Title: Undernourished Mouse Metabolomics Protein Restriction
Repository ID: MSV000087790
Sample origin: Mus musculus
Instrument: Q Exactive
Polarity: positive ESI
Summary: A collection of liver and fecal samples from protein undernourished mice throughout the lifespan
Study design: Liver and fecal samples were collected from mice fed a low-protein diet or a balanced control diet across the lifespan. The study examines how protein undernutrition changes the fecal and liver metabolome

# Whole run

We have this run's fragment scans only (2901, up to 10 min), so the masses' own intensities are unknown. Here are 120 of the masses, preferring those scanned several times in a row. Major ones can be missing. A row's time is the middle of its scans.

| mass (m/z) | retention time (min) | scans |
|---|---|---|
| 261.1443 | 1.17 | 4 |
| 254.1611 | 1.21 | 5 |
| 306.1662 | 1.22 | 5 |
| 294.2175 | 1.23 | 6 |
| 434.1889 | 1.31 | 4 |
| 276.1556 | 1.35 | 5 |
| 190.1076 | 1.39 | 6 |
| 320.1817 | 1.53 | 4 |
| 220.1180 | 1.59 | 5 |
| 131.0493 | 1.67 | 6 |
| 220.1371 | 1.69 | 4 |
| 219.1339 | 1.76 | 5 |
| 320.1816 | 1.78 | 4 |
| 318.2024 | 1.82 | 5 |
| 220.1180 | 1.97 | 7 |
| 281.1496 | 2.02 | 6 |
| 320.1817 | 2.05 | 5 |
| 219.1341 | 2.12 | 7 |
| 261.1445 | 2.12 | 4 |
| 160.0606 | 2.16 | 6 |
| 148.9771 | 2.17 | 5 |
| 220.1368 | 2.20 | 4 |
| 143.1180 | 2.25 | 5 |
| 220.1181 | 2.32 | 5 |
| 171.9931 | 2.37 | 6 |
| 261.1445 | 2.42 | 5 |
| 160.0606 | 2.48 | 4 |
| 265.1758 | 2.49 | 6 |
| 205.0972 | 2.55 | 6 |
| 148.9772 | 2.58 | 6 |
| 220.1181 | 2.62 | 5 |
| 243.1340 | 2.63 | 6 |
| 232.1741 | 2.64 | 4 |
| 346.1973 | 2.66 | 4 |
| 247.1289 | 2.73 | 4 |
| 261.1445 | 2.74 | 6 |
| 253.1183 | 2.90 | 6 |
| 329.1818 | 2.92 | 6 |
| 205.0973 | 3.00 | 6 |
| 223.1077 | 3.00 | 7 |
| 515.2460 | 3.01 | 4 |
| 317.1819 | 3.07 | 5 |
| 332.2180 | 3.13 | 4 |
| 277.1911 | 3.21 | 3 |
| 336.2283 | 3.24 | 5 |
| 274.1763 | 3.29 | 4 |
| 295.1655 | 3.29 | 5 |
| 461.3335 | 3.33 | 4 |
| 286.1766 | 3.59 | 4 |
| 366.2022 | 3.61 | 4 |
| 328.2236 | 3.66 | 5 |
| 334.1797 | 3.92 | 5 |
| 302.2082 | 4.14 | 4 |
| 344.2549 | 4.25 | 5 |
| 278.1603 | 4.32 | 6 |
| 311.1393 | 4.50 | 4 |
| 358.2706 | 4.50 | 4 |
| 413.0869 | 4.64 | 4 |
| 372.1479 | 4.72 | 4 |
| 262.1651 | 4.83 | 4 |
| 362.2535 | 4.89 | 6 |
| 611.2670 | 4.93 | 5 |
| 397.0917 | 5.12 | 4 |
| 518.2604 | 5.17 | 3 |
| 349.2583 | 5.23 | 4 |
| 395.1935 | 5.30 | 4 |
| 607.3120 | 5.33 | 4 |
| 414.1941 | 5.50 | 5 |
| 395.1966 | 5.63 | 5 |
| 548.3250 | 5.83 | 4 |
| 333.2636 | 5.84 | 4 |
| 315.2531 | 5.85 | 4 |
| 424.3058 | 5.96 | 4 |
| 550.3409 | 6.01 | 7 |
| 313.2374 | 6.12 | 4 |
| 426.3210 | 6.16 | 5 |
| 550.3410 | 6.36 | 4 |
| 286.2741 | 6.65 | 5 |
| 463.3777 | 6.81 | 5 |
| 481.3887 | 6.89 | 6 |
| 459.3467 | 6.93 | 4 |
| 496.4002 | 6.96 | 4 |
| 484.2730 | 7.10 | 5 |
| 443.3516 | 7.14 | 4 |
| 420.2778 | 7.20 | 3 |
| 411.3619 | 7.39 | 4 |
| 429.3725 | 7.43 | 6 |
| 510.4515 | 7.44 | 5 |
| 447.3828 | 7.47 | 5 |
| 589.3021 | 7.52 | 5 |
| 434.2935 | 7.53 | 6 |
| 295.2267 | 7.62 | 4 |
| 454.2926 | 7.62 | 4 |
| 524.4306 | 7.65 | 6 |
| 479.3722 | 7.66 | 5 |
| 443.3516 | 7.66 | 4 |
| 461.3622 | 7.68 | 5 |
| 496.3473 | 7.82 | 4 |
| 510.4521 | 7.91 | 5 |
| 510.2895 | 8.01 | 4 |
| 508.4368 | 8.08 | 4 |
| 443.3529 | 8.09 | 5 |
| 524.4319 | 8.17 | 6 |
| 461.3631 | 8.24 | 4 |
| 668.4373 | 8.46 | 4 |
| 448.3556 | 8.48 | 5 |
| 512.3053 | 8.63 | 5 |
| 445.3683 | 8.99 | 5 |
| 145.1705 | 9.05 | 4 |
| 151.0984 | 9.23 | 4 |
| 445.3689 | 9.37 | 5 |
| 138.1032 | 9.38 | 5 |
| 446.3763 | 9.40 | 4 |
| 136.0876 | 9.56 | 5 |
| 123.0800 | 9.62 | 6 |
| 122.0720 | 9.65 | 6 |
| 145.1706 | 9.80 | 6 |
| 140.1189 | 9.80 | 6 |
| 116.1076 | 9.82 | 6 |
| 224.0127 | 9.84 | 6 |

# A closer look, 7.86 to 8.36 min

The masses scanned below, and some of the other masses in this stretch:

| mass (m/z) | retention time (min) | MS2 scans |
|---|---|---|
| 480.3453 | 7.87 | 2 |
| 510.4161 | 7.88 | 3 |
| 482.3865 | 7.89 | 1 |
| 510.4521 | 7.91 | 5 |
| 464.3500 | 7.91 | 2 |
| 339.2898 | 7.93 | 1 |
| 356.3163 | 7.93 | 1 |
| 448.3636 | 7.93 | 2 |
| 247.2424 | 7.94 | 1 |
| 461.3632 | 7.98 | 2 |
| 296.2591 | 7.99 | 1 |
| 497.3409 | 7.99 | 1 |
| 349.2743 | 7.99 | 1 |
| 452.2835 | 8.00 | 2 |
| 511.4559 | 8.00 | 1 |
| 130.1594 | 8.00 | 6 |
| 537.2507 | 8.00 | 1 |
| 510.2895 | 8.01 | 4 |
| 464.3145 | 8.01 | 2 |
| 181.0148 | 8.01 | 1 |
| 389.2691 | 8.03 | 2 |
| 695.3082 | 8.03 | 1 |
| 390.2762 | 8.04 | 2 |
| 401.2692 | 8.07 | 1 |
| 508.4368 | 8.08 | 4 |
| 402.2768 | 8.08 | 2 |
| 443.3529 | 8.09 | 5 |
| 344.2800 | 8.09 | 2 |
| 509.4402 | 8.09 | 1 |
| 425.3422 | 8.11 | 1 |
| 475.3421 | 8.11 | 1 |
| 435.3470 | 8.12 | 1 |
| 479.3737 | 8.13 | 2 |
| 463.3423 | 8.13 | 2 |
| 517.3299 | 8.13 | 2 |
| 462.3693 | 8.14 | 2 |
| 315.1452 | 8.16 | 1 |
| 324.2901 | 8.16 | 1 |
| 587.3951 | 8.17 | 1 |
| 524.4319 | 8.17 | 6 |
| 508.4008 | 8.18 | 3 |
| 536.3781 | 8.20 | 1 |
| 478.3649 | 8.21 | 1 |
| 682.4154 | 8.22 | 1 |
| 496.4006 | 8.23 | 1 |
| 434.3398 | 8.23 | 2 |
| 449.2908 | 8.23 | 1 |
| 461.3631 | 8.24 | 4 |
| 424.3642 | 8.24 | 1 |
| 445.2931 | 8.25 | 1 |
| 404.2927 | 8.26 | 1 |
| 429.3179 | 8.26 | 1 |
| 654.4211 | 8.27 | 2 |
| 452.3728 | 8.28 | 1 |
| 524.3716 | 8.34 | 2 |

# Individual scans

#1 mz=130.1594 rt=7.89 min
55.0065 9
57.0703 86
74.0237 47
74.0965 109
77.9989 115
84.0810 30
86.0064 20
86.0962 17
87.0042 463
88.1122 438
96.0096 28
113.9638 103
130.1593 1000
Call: The ion is C8H20N+.

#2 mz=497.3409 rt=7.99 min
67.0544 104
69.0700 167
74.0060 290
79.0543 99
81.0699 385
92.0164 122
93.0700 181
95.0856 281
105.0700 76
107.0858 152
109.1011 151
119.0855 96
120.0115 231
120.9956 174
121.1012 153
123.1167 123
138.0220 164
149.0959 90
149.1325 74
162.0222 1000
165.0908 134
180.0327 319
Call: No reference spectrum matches. Formula candidates: C27H49N2O4S+ 0.70. Under C27H49N2O4S+: assigned product ions: 180.0327 C5H10NO4S+, 165.0908 C10H13O2+, 162.0222 C5H8NO3S+, 149.1325 C11H17+, 149.0959 C10H13O+, 138.0220 C3H8NO3S+, 123.1167 C9H15+, 121.1012 C9H13+, 120.9956 C3H5O3S+, 120.0115 C3H6NO2S+, 119.0855 C9H11+, 109.1011 C8H13+, 107.0858 C8H11+, 105.0700 C8H9+, 95.0856 C7H11+, 93.0700 C7H9+, 92.0164 C2H6NOS+, 81.0699 C6H9+, 79.0543 C6H7+, 74.0060 C2H4NS+, 69.0700 C5H9+, 67.0544 C5H7+.

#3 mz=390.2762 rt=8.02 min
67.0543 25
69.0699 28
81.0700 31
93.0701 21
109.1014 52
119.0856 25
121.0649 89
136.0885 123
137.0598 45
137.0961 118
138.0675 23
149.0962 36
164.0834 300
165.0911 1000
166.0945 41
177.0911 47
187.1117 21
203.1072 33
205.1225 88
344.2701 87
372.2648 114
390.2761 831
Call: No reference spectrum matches. Formula candidates: C22H36N3O3+ 0.79. Top candidate: [M+H]+ of C22H35N3O3. Under C22H36N3O3+: fragments: 372.2648 C22H34N3O2+, 344.2701 C21H34N3O+, 205.1225 C13H17O2+, 177.0911 C11H13O2+, 165.0911 C10H13O2+, 137.0961 C9H13O+, 137.0598 C8H9O2+, 121.0649 C8H9O+, 109.1014 C8H13+. Losses from the precursor: H2O to 372.2648.

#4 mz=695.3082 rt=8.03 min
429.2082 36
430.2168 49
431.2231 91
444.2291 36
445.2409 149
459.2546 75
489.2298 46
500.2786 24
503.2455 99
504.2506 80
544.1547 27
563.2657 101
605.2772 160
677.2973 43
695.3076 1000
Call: Likely formula C39H42N4O8 ([M+H]+, ion C39H43N4O8+). (p = 0.84). Class: Tetrapyrroles and derivatives.
Peaks: 429.2082 C29H25N4+; 444.2291 C27H30N3O3+; 500.2786 C32H38NO4+ (C7H5N3O4 lost); 563.2657 C34H35N4O4+ (C5H8O4 lost); 605.2772 C36H37N4O5+ (C3H6O3 lost); 677.2973 C39H41N4O7+ (H2O lost); 695.3076 C39H43N4O8+ precursor
Ranked candidates for C39H42N4O8 [M+H]+: C=Cc1c(C)c2cc3[nH]c(cc4nc(cc5nc(cc1[nH]2)C(C)=C5CCC(=O)OC1OC(CO)C(O)C1O)C(CCC(=O)O)=C4C)c(C)c3C=C: 0.44; C=Cc1c(C)c2cc3nc(cc4nc(cc5c(C=C)c(C)c(cc1[nH]2)n5C1OC(CO)C(O)C1O)C(C)=C4CCC(=O)O)C(CCC(=O)O)=C3C (in silico): 0.03; none of these: 0.53

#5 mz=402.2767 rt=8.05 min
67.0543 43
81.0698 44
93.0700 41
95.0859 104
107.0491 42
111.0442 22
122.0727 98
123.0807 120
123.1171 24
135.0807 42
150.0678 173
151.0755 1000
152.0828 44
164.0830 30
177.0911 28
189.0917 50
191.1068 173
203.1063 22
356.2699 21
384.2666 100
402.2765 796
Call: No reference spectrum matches. Formula candidates: C21H41NO4P+ 0.58; C23H36N3O3+ 0.26. Top candidate: [M+H]+ of C21H40NO4P. Under C21H41NO4P+: peaks explained: 384.2666 C21H39NO3P+, 135.0807 C9H11O+, 123.0807 C8H11O+, 107.0491 C7H7O+, 95.0859 C7H11+, 93.0700 C7H9+, 81.0698 C6H9+, 67.0543 C5H7+.

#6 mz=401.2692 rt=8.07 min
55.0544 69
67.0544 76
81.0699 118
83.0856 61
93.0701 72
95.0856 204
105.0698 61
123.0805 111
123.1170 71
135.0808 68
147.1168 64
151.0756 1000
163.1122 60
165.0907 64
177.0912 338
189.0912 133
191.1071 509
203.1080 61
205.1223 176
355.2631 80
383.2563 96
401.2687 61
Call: [M+H]+ of C25H36O4; best candidate, uncertain: 11'-carboxy-gamma-tocotrienol, CC(=CCCC1(C)CCc2cc(O)c(C)c(C)c2O1)CCC=C(C)CCC(=O)O. (p = 0.55). Class: Prenol lipids.
Peaks: 55.0544 C4H7+; 67.0544 C5H7+; 81.0699 C6H9+; 83.0856 C6H11+; 93.0701 C7H9+; 95.0856 C7H11+; 105.0698 C8H9+; 123.0805 C8H11O+; 123.1170 C9H15+; 135.0808 C9H11O+; 147.1168 C11H15+; 151.0756 C9H11O2+; 163.1122 C11H15O+; 165.0907 C10H13O2+; 177.0912 C11H13O2+; 189.0912 C12H13O2+; 191.1071 C12H15O2+; 205.1223 C13H17O2+ (C12H20O2 lost); 355.2631 C24H35O2+ (CH2O2 lost); 383.2563 C25H35O3+ (H2O lost); 401.2687 C25H37O4+ precursor
Ranked candidates for C25H36O4 [M+H]+: 11'-carboxy-gamma-tocotrienol, CC(=CCCC1(C)CCc2cc(O)c(C)c(C)c2O1)CCC=C(C)CCC(=O)O: 0.55; none of these: 0.45

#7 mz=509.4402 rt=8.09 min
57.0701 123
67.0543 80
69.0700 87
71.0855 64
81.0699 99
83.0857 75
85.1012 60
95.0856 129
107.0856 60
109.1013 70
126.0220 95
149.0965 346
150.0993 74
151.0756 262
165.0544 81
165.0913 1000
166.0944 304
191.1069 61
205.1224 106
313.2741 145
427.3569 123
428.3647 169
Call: Ion formula probably C31H58NO4+. (p = 0.89) Class: Prenol lipids. The selected precursor is its M+1 isotope peak.

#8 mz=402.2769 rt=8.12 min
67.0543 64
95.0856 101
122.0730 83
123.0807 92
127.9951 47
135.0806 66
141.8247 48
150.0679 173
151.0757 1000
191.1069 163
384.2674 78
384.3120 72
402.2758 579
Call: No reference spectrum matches. Formula candidates: C21H41NO4P+ 0.65. Top candidate: [M+H]+ of C21H40NO4P. Under C21H41NO4P+: fragments: 384.2674 C21H39NO3P+, 135.0806 C9H11O+, 123.0807 C8H11O+, 95.0856 C7H11+, 67.0543 C5H7+.

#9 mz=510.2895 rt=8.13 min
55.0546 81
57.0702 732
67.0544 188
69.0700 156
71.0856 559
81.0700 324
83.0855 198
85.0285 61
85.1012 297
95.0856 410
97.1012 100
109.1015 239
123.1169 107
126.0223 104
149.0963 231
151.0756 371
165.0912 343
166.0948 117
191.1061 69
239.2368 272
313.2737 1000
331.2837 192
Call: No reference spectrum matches. Formula candidates: C27H44NO6S+ 0.53. Under C27H44NO6S+: peaks explained: 331.2837 C19H39O4+, 313.2737 C19H37O3+, 239.2368 C16H31O+, 191.1061 C12H15O2+, 165.0912 C10H13O2+, 151.0756 C9H11O2+, 149.0963 C10H13O+, 126.0223 C2H8NO3S+, 123.1169 C9H15+, 109.1015 C8H13+, 97.1012 C7H13+, 95.0856 C7H11+, 85.1012 C6H13+, 85.0285 C4H5O2+, 83.0855 C6H11+, 81.0700 C6H9+, 71.0856 C5H11+, 69.0700 C5H9+, 67.0544 C5H7+, 57.0702 C4H9+, 55.0546 C4H7+.

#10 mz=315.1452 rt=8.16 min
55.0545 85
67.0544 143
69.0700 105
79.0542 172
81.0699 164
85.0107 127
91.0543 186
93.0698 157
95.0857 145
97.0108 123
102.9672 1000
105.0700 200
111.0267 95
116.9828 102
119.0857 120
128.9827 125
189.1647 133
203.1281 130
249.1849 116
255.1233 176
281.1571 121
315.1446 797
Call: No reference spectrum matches. Formula candidates: C16H27O2S2+ 0.35. Losses from the precursor: H2S to 281.1571, C2H4O2 to 255.1233. Low-mass fragments fit 119.0857 C9H11+, 105.0700 C8H9+, 95.0857 C7H11+, 93.0698 C7H9+, 91.0543 C7H7+, 81.0699 C6H9+, 79.0542 C6H7+, 69.0700 C5H9+, 67.0544 C5H7+, 55.0545 C4H7+. Often a marker: 91.0543 (benzyl or tropylium); isomers are possible.

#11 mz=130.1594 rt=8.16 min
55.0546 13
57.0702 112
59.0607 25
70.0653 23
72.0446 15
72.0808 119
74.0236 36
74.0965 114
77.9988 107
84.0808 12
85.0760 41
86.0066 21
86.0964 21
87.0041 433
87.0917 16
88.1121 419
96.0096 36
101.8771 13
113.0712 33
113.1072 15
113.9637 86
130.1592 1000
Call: The ion is C8H20N+. (p = 1.00).
Peaks: 57.0702 C4H9+ (C4H11N lost); 72.0808 C4H10N+ (C4H10 lost); 74.0965 C4H12N+ (C4H8 lost); 86.0964 C5H12N+ (C3H8 lost); 88.1121 C5H14N+ (C3H6 lost); 130.1592 C8H20N+ precursor

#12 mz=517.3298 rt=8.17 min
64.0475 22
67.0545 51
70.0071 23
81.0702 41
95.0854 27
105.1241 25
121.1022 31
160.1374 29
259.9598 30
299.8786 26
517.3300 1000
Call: Ion formula probably C27H50O7P+. This scan alone may not settle the call.

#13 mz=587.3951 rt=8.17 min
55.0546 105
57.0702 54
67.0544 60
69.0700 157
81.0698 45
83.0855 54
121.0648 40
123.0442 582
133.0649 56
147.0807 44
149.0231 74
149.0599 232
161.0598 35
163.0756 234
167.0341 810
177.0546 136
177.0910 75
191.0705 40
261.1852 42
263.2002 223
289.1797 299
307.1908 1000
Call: [M+H]+ of C35H54O7; a weak lead is Integracin B, CCCC(O)CCCCCCCc1cc(O)cc(O)c1C(=O)OC(CCC)CCCCCCCc1cc(O)cc(O)c1 or something close to it. (p = 0.60).
Peaks: 55.0546 C4H7+; 57.0702 C4H9+; 67.0544 C5H7+; 69.0700 C5H9+; 81.0698 C6H9+; 83.0855 C6H11+; 121.0648 C8H9O+; 123.0442 C7H7O2+; 133.0649 C9H9O+; 147.0807 C10H11O+; 149.0231 C8H5O3+; 149.0599 C9H9O2+; 163.0756 C10H11O2+; 167.0341 C8H7O4+; 177.0546 C10H9O3+; 177.0910 C11H13O2+; 191.0705 C11H11O3+; 261.1852 C17H25O2+; 263.2002 C17H27O2+; 289.1797 C18H25O3+; 307.1908 C18H27O4+

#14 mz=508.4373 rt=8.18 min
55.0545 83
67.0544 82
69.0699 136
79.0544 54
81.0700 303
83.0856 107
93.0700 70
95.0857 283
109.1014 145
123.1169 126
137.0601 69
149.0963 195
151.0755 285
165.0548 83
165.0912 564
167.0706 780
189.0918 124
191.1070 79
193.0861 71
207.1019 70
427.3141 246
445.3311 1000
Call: Likely formula C31H54O4 ([M+NH4]+, ion C31H58NO4+). This scan alone may not settle the call. (p = 0.71).
Peaks: 55.0545 C4H7+; 67.0544 C5H7+; 69.0699 C5H9+; 79.0544 C6H7+; 81.0700 C6H9+; 83.0856 C6H11+; 93.0700 C7H9+; 95.0857 C7H11+; 109.1014 C8H13+; 123.1169 C9H15+; 137.0601 C8H9O2+; 149.0963 C10H13O+; 151.0755 C9H11O2+; 165.0548 C9H9O3+; 165.0912 C10H13O2+; 167.0706 C9H11O3+; 189.0918 C12H13O2+; 191.1070 C12H15O2+; 193.0861 C11H13O3+; 207.1019 C12H15O3+

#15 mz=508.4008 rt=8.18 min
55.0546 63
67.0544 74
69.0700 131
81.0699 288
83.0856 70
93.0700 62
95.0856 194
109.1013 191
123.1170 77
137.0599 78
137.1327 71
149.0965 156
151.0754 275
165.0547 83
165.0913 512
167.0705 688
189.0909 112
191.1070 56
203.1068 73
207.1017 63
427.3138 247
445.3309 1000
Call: Likely formula C30H50O5 ([M+NH4]+, ion C30H54NO5+). This scan alone may not settle the call. (p = 0.75).
Peaks: 55.0546 C4H7+; 67.0544 C5H7+; 69.0700 C5H9+; 81.0699 C6H9+; 83.0856 C6H11+; 93.0700 C7H9+; 95.0856 C7H11+; 109.1013 C8H13+; 123.1170 C9H15+; 137.0599 C8H9O2+; 137.1327 C10H17+; 149.0965 C10H13O+; 151.0754 C9H11O2+; 165.0547 C9H9O3+; 165.0913 C10H13O2+; 167.0705 C9H11O3+; 189.0909 C12H13O2+; 191.1070 C12H15O2+; 203.1068 C13H15O2+; 207.1017 C12H15O3+; 445.3309 C28H45O4+

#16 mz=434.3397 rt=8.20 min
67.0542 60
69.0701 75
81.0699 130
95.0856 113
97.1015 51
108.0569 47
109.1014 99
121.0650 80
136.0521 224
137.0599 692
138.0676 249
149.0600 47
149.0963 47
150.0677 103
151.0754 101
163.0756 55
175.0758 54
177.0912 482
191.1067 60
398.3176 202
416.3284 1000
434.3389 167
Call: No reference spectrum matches. Formula candidates: C25H44N3O3+ 0.53. Top candidate: [M+H]+ of C25H43N3O3. Under C25H44N3O3+: peaks explained: 416.3284 C25H42N3O2+, 398.3176 C25H40N3O+, 191.1067 C12H15O2+, 177.0912 C11H13O2+, 175.0758 C11H11O2+, 163.0756 C10H11O2+, 151.0754 C9H11O2+, 149.0963 C10H13O+, 149.0600 C9H9O2+, 137.0599 C8H9O2+, 121.0650 C8H9O+, 109.1014 C8H13+, 97.1015 C7H13+, 95.0856 C7H11+, 81.0699 C6H9+, 69.0701 C5H9+, 67.0542 C5H7+. Losses from the precursor: H2O to 416.3284, 2 H2O to 398.3176.

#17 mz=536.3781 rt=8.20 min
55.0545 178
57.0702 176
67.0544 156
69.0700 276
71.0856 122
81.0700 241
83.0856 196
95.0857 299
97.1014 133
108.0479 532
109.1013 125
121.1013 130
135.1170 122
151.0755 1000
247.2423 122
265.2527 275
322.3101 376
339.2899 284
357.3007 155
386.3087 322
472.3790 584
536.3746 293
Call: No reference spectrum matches. Formula candidates: C31H54NO4S+ 0.38. Low-mass fragments fit 135.1170 C10H15+, 121.1013 C9H13+, 109.1013 C8H13+, 97.1014 C7H13+, 95.0857 C7H11+, 83.0856 C6H11+, 81.0700 C6H9+, 71.0856 C5H11+, 69.0700 C5H9+, 67.0544 C5H7+, 57.0702 C4H9+, 55.0545 C4H7+.

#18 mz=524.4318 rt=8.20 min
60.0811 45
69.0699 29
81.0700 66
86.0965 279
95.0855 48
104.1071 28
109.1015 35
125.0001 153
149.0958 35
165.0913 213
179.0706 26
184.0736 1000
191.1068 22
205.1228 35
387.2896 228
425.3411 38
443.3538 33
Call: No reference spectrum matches. Formula candidates: C31H58NO5+ 0.75. Under C31H58NO5+: peaks explained: 165.0913 C10H13O2+, 95.0855 C7H11+, 81.0700 C6H9+.

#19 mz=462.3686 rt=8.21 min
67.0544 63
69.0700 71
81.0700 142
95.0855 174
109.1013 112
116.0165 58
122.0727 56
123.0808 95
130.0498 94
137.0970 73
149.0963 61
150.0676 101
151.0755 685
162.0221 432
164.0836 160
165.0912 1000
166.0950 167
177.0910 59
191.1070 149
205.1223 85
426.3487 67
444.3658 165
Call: Ion formula probably C29H49O4+. The selected precursor is its M+1 isotope peak. (p = 0.73)

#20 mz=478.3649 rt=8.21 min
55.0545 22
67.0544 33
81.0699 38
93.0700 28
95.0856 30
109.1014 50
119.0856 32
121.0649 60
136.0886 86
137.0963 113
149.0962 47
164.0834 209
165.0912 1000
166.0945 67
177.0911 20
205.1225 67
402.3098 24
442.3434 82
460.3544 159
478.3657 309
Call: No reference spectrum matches. Formula candidates: C27H48N3O4+ 0.84. Top candidate: [M+H]+ of C27H47N3O4. Under C27H48N3O4+: assigned ions: 460.3544 C27H46N3O3+, 442.3434 C27H44N3O2+, 205.1225 C13H17O2+, 165.0912 C10H13O2+, 149.0962 C10H13O+, 137.0963 C9H13O+, 121.0649 C8H9O+, 109.1014 C8H13+. Losses from the precursor: H2O to 460.3544.

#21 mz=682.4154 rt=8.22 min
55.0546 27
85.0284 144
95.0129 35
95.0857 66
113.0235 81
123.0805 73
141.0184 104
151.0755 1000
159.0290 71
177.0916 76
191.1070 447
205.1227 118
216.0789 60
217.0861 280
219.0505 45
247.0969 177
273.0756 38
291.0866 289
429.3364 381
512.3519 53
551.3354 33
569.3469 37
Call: Ion formula probably C36H60NO11+. (p = 0.74).
Peaks: 85.0284 C4H5O2+; 95.0857 C7H11+; 113.0235 C5H5O3+; 123.0805 C8H11O+; 141.0184 C6H5O4+; 151.0755 C9H11O2+; 159.0290 C6H7O5+; 177.0916 C11H13O2+; 191.1070 C12H15O2+; 205.1227 C13H17O2+; 217.0861 C13H13O3+; 219.0505 C8H11O7+; 247.0969 C14H15O4+; 291.0866 C15H15O6+; 429.3364 C28H45O3+

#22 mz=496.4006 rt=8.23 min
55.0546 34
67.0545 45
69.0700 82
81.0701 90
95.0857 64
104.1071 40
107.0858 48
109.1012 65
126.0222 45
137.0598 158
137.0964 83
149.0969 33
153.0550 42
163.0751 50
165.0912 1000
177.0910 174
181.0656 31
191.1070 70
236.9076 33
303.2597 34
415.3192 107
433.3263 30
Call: Likely formula C29H50O5 ([M+NH4]+, ion C29H54NO5+). (p = 0.75).
Peaks: 67.0545 C5H7+; 69.0700 C5H9+; 81.0701 C6H9+; 95.0857 C7H11+; 107.0858 C8H11+; 109.1012 C8H13+; 137.0598 C8H9O2+; 137.0964 C9H13O+; 153.0550 C8H9O3+; 163.0751 C10H11O2+; 165.0912 C10H13O2+; 177.0910 C11H13O2+; 191.1070 C12H15O2+; 415.3192 C27H43O3+
Ranked candidates for C29H50O5 [M+NH4]+: Cc1c(C)c2c(c(C)c1O)CCC(C)(CCCC(C)CCCC(C)(O)CCC(O)C(C)(C)O)O2: 0.04; Cc1c(C)c2c(c(C)c1O)CCC(C)(CCCC(CO)CCCC(CO)CCCC(C)CO)O2: 0.04; Cc1c(C)c(O)c(CCC(C)(O)CCCC(C)CCCC(C)CCCC(C)C(=O)O)c(C)c1O (in silico): 0.03; none of these: 0.89

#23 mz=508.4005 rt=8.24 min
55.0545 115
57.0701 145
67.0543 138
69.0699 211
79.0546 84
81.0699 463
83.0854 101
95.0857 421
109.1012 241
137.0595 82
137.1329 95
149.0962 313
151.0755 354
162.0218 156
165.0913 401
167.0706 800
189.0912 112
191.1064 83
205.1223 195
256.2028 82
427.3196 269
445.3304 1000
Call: Ion formula probably C30H54NO5+. This scan alone may not settle the call. (p = 0.86).
Peaks: 55.0545 C4H7+; 57.0701 C4H9+; 67.0543 C5H7+; 69.0699 C5H9+; 79.0546 C6H7+; 81.0699 C6H9+; 83.0854 C6H11+; 95.0857 C7H11+; 109.1012 C8H13+; 137.0595 C8H9O2+; 137.1329 C10H17+; 149.0962 C10H13O+; 151.0755 C9H11O2+; 165.0913 C10H13O2+; 167.0706 C9H11O3+; 189.0912 C12H13O2+; 191.1064 C12H15O2+; 205.1223 C13H17O2+; 427.3196 C28H43O3+; 445.3304 C28H45O4+

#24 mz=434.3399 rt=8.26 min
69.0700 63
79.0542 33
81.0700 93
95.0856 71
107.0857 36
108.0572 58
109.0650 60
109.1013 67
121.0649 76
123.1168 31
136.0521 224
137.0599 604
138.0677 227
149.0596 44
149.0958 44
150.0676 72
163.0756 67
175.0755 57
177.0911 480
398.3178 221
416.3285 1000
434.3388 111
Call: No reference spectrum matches. Formula candidates: C24H49ClNO3+ 0.52. Top candidate: [M+H]+ of C24H48ClNO3. Under C24H49ClNO3+: assigned product ions: 416.3285 C24H47ClNO2+, 398.3178 C24H45ClNO+, 150.0676 C6H13ClNO+, 149.0958 C10H13O+, 138.0677 C5H13ClNO+, 136.0521 C5H11ClNO+, 121.0649 C8H9O+, 109.1013 C8H13+, 109.0650 C7H9O+, 108.0572 C4H11ClN+, 95.0856 C7H11+, 81.0700 C6H9+, 69.0700 C5H9+. Losses from the precursor: H2O to 416.3285, 2 H2O to 398.3178.

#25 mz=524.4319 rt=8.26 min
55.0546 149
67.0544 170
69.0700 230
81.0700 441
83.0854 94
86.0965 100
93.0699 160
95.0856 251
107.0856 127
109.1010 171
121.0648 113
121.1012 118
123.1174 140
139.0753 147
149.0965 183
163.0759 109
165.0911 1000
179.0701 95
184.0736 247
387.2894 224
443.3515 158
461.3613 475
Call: Likely formula C31H54O5 ([M+NH4]+, ion C31H58NO5+). (p = 0.80).
Peaks: 55.0546 C4H7+; 67.0544 C5H7+; 69.0700 C5H9+; 81.0700 C6H9+; 83.0854 C6H11+; 93.0699 C7H9+; 95.0856 C7H11+; 107.0856 C8H11+; 109.1010 C8H13+; 121.0648 C8H9O+; 121.1012 C9H13+; 123.1174 C9H15+; 139.0753 C8H11O2+; 149.0965 C10H13O+; 163.0759 C10H11O2+; 165.0911 C10H13O2+; 179.0701 C10H11O3+; 443.3515 C29H47O3+; 461.3613 C29H49O4+

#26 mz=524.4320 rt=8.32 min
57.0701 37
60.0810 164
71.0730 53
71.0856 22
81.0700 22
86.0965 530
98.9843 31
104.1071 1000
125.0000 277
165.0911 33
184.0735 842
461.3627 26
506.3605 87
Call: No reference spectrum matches. No confident formula. Low-mass fragments fit 104.1071 C5H14NO+, 86.0965 C5H12N+, 60.0810 C3H10N+. Often a marker: 104.1071 (choline); isomers are possible.

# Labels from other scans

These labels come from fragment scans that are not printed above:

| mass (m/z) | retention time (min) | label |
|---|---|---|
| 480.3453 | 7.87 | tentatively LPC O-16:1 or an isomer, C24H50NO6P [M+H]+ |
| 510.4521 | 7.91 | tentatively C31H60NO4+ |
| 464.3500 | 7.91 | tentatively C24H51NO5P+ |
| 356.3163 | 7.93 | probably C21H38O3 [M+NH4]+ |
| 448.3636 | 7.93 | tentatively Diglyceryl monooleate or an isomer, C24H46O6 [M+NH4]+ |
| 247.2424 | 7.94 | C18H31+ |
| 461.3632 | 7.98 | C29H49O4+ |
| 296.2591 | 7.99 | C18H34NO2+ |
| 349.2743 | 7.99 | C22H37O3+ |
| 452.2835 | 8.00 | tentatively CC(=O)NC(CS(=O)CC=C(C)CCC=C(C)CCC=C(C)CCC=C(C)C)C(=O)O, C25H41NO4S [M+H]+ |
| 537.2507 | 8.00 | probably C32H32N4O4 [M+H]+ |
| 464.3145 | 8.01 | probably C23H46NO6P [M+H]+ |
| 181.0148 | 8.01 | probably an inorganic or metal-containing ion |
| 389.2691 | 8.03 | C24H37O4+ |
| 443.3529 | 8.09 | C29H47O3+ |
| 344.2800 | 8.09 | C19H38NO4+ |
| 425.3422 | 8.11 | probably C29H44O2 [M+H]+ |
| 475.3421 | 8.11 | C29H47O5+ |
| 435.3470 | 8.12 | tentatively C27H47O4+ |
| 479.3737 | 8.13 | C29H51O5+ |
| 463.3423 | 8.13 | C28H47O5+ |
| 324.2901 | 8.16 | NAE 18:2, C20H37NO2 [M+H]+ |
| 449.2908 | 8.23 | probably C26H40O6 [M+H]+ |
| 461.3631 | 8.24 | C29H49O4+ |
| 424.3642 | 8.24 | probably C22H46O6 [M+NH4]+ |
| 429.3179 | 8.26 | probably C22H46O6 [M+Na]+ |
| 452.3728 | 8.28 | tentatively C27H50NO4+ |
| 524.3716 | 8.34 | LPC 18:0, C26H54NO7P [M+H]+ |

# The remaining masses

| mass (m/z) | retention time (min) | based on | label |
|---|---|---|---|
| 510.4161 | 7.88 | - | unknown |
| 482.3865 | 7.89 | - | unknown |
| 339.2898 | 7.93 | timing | probably [M+H]+ of the molecule that gives 356.3163 (C21H38O3) |
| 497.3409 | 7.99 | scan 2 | unknown |
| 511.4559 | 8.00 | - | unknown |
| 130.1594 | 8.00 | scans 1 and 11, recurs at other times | probably C8H20N+ (perhaps background, or a peak's tail) |
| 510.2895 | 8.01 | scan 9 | unknown |
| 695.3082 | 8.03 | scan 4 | probably C39H42N4O8 [M+H]+ |
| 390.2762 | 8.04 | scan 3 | unknown |
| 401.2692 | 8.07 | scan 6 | tentatively 11'-carboxy-gamma-tocotrienol, C25H36O4 [M+H]+ |
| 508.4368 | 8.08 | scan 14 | probably C31H54O4 [M+NH4]+ |
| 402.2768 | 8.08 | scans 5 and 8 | unknown |
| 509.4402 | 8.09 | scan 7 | perhaps an isotope peak of C31H58NO4+ |
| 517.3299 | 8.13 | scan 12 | tentatively C27H50O7P+ |
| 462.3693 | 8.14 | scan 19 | perhaps an isotope peak of C29H49O4+ |
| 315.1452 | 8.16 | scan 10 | unknown |
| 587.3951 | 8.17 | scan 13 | tentatively Integracin B or an isomer, C35H54O7 [M+H]+ |
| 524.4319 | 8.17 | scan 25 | probably C31H54O5 [M+NH4]+ |
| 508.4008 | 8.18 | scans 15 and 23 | probably C30H50O5 [M+NH4]+ |
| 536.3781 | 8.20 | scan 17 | unknown |
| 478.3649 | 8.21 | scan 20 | unknown |
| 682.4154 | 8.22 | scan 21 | tentatively C36H60NO11+ |
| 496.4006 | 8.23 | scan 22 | probably C29H50O5 [M+NH4]+ |
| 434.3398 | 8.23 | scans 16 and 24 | unknown |
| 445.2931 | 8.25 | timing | probably [M+K]+ of the molecule that gives 424.3642 (C22H46O6) |
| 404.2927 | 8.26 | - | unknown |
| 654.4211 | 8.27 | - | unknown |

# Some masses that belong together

- At 7.93 min, 2 masses probably come from one molecule, C21H38O3: 356.3163 [M+NH4]+ and 339.2898 [M+H]+.
- At 8.24 min, 2 masses probably come from one molecule, C22H46O6: 424.3642 [M+NH4]+ and 445.2931 [M+K]+.